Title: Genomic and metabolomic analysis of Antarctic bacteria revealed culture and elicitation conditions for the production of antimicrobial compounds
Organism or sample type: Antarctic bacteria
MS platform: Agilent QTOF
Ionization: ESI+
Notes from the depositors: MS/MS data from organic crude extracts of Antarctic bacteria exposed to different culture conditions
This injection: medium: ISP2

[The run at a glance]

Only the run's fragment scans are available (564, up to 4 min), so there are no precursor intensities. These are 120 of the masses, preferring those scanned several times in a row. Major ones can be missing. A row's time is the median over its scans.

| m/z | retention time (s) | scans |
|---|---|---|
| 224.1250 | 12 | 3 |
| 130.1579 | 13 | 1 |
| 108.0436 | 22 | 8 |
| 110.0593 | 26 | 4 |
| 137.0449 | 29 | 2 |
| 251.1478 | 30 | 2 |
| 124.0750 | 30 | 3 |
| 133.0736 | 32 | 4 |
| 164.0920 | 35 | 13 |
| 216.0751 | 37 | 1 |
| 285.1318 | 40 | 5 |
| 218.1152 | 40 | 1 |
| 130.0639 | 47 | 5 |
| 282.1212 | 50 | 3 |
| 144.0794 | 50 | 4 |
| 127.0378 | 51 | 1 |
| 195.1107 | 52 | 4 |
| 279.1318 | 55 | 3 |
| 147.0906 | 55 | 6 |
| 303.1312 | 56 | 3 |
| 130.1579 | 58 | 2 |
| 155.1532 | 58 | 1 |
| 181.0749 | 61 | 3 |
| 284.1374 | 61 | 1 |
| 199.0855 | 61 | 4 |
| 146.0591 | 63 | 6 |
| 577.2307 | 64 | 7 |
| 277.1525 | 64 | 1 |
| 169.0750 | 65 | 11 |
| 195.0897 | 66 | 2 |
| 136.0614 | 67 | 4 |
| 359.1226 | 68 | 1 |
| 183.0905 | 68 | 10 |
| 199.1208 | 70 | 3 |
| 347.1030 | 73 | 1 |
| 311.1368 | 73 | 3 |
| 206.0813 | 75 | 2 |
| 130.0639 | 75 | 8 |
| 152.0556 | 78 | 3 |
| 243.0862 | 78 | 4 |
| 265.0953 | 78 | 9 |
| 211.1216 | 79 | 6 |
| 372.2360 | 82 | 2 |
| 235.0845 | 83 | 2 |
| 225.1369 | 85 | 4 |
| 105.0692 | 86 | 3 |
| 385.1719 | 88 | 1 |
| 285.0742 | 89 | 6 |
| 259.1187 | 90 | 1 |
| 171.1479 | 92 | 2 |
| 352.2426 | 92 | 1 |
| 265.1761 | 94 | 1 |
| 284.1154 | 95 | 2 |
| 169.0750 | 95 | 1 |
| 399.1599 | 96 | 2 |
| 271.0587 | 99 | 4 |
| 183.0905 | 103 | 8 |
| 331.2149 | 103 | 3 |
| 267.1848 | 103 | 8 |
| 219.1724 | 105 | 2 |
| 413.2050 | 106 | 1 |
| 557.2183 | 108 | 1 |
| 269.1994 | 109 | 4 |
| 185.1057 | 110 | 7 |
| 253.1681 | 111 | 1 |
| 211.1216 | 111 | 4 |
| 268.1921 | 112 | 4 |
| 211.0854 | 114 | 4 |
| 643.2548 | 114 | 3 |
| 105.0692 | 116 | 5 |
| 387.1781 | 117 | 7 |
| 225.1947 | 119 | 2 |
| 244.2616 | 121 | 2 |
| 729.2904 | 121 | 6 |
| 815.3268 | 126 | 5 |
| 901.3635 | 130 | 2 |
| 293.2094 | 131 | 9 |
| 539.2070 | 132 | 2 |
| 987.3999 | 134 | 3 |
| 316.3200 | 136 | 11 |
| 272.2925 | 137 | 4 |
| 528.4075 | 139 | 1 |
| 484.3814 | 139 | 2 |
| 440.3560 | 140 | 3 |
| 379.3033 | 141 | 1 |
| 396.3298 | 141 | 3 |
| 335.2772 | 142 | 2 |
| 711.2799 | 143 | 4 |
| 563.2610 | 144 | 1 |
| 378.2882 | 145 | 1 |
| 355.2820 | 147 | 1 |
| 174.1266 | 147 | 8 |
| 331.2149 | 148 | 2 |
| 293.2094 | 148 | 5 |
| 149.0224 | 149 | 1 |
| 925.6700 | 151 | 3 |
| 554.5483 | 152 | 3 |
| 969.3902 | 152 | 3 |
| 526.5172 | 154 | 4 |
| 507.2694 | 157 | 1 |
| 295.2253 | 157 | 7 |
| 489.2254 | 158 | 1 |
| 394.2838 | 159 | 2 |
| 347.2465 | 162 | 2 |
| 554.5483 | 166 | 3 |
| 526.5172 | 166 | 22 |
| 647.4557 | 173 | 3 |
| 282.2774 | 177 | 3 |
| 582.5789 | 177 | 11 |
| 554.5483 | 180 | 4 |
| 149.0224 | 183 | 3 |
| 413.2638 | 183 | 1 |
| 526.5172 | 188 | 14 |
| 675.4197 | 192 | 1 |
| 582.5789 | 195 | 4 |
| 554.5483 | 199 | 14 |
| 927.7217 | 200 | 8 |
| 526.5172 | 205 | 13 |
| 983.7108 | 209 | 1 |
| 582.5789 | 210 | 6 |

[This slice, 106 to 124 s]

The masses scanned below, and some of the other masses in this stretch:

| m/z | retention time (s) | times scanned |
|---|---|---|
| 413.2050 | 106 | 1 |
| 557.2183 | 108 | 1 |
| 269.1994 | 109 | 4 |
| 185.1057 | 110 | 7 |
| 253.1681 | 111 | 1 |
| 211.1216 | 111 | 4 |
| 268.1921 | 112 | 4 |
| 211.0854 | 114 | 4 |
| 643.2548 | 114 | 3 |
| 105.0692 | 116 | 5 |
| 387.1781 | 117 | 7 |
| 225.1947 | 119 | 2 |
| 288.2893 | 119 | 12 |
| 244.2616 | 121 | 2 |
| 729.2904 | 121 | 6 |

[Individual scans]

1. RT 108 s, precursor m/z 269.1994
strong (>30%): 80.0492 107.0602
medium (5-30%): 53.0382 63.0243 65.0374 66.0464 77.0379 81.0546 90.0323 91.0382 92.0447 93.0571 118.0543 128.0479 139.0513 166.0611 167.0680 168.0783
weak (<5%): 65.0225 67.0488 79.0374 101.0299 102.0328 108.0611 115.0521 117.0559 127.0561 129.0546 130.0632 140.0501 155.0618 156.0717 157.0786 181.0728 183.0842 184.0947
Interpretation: [M+H]+ of C18H24N2, probably 6PPD, CC(C)CC(C)Nc1ccc(Nc2ccccc2)cc1. Confidence 0.89.
Fragment ions: 53.0382 = C4H5+; 63.0243 = C5H3+; 65.0374 = C5H5+; 77.0379 = C6H5+ phenyl; 80.0492 = C5H6N+; 90.0323 = C6H4N+; 107.0602 = C6H7N2+; 128.0479 = C9H6N+; 130.0632 = C9H8N+
Possible structures for C18H24N2 [M+H]+ (probability): 0.89 6PPD, CC(C)CC(C)Nc1ccc(Nc2ccccc2)cc1; 0.04 4-N-hexan-2-yl-1-N-phenylbenzene-1,4-diamine, CCCCC(C)Nc1ccc(Nc2ccccc2)cc1; 0.07 something else

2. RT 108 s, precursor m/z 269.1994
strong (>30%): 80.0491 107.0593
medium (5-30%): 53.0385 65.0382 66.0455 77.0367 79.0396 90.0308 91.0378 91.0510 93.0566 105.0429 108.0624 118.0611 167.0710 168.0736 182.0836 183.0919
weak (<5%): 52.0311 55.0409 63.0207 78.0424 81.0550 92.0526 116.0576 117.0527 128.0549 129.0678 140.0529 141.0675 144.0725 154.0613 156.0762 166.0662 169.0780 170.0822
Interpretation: [M+H]+ of C18H24N2, probably 6PPD, CC(C)CC(C)Nc1ccc(Nc2ccccc2)cc1. Confidence 0.87.
Fragment ions: 53.0385 = C4H5+; 65.0382 = C5H5+; 77.0367 = C6H5+ phenyl; 80.0491 = C5H6N+; 105.0429 = C6H5N2+; 107.0593 = C6H7N2+; 183.0919 = C12H11N2+ (C6H14 lost)
Possible structures for C18H24N2 [M+H]+ (probability): 0.87 6PPD, CC(C)CC(C)Nc1ccc(Nc2ccccc2)cc1; 0.04 4-N-hexan-2-yl-1-N-phenylbenzene-1,4-diamine, CCCCC(C)Nc1ccc(Nc2ccccc2)cc1; 0.09 something else

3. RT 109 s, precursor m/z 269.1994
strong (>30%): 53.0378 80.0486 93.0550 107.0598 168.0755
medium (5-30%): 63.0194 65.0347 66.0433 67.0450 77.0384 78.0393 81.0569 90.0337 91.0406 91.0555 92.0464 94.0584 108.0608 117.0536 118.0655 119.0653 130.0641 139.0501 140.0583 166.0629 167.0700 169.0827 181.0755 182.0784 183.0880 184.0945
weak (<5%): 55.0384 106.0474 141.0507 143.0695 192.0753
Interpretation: Ion C18H25N2+, likely [M+H]+ of C18H24N2; structure open. A better scan would help confirm this. Confidence 0.93.
Fragment ions: 53.0378 = C4H5+; 77.0384 = C6H5+; 80.0486 = C5H6N+; 90.0337 = C6H4N+; 91.0555 = C7H7+; 107.0598 = C6H7N2+; 118.0655 = C8H8N+; 130.0641 = C9H8N+
Possible structures for C18H24N2 [M+H]+ (probability): 0.22 6PPD, CC(C)CC(C)Nc1ccc(Nc2ccccc2)cc1; 0.11 4-N-hexan-2-yl-1-N-phenylbenzene-1,4-diamine, CCCCC(C)Nc1ccc(Nc2ccccc2)cc1; 0.67 something else

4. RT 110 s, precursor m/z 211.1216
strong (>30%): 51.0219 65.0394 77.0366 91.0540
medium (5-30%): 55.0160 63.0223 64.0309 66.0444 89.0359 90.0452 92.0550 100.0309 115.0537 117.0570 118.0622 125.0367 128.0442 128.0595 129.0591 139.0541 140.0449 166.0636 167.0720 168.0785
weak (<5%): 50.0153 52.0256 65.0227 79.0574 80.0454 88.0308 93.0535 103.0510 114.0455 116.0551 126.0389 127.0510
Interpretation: Ion C14H15N2+, likely [M+H]+ of C14H14N2; structure open. Confidence 0.88.
Fragment ions: 51.0219 = C4H3+; 63.0223 = C5H3+; 65.0394 = C5H5+; 91.0540 = C7H7+; 115.0537 = C9H7+ (C5H8N2 lost); 139.0541 = C11H7+ (C3H8N2 lost); 166.0636 = C12H8N+ (C2H7N lost); 168.0785 = C12H10N+ (C2H5N lost)
Possible structures for C14H14N2 [M+H]+ (probability): 0.07 N,N-diphenylaziridin-1-amine, c1ccc(N(c2ccccc2)N2CC2)cc1; 0.05 2-ethenyl-1,1-diphenylhydrazine, C=CNN(c1ccccc1)c1ccccc1; 0.88 something else

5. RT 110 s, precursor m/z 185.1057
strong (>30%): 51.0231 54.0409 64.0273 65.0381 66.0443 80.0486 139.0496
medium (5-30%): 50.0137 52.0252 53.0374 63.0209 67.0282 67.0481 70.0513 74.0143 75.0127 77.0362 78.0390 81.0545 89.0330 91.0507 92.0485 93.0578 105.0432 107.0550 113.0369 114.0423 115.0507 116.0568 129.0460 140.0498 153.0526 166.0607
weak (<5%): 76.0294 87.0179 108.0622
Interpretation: Ion formula C12H13N2+; adduct and structure open. A better scan would help confirm this. Some main peaks are unassigned, so the spectrum may be mixed.

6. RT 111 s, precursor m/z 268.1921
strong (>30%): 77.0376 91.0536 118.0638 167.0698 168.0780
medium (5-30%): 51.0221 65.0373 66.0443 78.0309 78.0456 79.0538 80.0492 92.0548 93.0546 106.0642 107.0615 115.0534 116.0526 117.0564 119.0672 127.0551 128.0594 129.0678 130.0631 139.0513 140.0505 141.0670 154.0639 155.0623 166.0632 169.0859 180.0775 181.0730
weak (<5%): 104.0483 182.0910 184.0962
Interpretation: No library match. Tentative formulas, best first: C15H26NO3+ 0.25.

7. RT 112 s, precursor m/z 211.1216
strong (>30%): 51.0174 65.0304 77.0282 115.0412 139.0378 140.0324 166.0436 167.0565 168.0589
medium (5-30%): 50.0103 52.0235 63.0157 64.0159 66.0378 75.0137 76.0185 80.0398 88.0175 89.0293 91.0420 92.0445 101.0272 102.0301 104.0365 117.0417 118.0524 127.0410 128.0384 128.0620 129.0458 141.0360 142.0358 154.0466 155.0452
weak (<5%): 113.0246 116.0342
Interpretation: Best ion formula, uncertain: C14H15N2+. A better scan would help confirm this. Some main peaks are unassigned, so the spectrum may be mixed.

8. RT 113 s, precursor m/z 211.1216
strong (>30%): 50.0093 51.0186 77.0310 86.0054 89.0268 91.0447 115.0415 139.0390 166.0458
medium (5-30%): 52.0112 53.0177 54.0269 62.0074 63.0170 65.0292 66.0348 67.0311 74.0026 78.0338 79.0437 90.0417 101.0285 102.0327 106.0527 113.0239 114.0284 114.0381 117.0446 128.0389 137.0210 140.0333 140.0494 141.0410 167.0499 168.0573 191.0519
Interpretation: Ion formula C14H15N2+; adduct and structure open. A better scan would help confirm this. Some main peaks are unassigned, so the spectrum may be mixed.

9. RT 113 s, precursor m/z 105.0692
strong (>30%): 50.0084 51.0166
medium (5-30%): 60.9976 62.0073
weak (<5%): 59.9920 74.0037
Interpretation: Ion formula C8H9+; adduct and structure open. Some main peaks are unassigned, so the spectrum may be mixed.

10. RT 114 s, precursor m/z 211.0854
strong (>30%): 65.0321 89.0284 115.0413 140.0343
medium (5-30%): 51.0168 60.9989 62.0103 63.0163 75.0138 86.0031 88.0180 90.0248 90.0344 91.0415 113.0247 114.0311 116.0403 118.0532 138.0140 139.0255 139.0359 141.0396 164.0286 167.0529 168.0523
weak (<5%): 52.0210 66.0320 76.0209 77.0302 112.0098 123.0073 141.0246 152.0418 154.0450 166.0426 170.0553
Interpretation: Best ion formula, uncertain: C13H11N2O+. A better scan would help confirm this. Some main peaks are unassigned, so the spectrum may be mixed.

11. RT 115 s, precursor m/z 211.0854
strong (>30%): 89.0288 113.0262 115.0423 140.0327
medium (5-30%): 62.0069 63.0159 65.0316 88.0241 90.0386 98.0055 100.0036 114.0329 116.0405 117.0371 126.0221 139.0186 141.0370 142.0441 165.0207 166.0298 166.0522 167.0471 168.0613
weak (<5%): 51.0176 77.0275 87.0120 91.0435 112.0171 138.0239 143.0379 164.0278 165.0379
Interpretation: Best ion formula, uncertain: C13H11N2O+. A better scan would help confirm this. Some main peaks are unassigned, so the spectrum may be mixed.

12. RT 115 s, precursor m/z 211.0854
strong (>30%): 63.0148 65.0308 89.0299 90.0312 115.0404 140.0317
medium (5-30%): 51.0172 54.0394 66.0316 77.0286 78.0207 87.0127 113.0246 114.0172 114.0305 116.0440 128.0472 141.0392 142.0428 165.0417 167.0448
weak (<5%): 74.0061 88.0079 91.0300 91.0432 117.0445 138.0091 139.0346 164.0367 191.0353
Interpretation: Best ion formula, uncertain: C13H11N2O+. A better scan would help confirm this. Some main peaks are unassigned, so the spectrum may be mixed.

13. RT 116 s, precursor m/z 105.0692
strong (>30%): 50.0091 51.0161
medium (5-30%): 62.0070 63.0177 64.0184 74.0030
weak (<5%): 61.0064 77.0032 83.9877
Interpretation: Ion formula C8H9+; adduct and structure open. Some main peaks are unassigned, so the spectrum may be mixed.

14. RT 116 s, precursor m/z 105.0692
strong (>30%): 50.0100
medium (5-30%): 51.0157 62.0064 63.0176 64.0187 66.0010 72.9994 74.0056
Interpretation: Ion formula C8H9+; adduct and structure open. Some main peaks are unassigned, so the spectrum may be mixed.

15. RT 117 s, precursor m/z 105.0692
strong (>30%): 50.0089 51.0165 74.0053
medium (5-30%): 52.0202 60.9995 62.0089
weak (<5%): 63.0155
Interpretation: Ion formula C8H9+; adduct and structure open. Some main peaks are unassigned, so the spectrum may be mixed.

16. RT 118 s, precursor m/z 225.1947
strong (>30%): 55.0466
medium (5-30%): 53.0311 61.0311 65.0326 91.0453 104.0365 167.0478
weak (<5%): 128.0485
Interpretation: Ion formula C13H25N2O+; adduct and structure open. A better scan would help confirm this. Some main peaks are unassigned, so the spectrum may be mixed.

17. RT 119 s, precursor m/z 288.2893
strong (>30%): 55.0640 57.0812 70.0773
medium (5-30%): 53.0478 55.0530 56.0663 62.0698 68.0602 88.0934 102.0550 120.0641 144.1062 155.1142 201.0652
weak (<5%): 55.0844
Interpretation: Best ion formula, uncertain: C17H38NO2+. A better scan would help confirm this. Some main peaks are unassigned, so the spectrum may be mixed.

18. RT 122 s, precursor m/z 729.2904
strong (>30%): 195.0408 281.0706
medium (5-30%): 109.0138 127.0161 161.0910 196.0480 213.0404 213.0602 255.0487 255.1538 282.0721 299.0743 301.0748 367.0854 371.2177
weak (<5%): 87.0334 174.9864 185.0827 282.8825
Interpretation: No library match. Tentative formulas, best first: C29H49N2O19+ 0.08.

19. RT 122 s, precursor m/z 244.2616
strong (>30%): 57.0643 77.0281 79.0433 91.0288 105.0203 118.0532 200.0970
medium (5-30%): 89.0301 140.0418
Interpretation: Best ion formula, uncertain: C15H34NO+. A better scan would help confirm this. Some main peaks are unassigned, so the spectrum may be mixed.

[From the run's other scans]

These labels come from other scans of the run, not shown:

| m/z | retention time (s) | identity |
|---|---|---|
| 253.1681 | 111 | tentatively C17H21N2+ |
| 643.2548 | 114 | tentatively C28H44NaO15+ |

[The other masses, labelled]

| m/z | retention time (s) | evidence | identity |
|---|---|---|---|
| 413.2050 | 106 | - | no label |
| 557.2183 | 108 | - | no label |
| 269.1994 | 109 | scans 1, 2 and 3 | likely 6PPD, C18H24N2 [M+H]+, usually a lab contaminant |
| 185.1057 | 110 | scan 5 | probably C12H13N2+ (the spectrum may be mixed) |
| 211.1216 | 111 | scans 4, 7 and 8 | probably C14H14N2 [M+H]+ |
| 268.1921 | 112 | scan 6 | no label |
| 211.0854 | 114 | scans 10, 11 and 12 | tentatively C13H11N2O+ (the spectrum may be mixed) |
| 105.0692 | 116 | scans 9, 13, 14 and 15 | probably C8H9+ (the spectrum may be mixed) |
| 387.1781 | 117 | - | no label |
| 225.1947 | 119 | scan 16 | probably C13H25N2O+ (the spectrum may be mixed) |
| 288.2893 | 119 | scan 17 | tentatively C17H38NO2+ (the spectrum may be mixed) |
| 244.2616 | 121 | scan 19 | tentatively C15H34NO+ (the spectrum may be mixed) |
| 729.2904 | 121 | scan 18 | no label |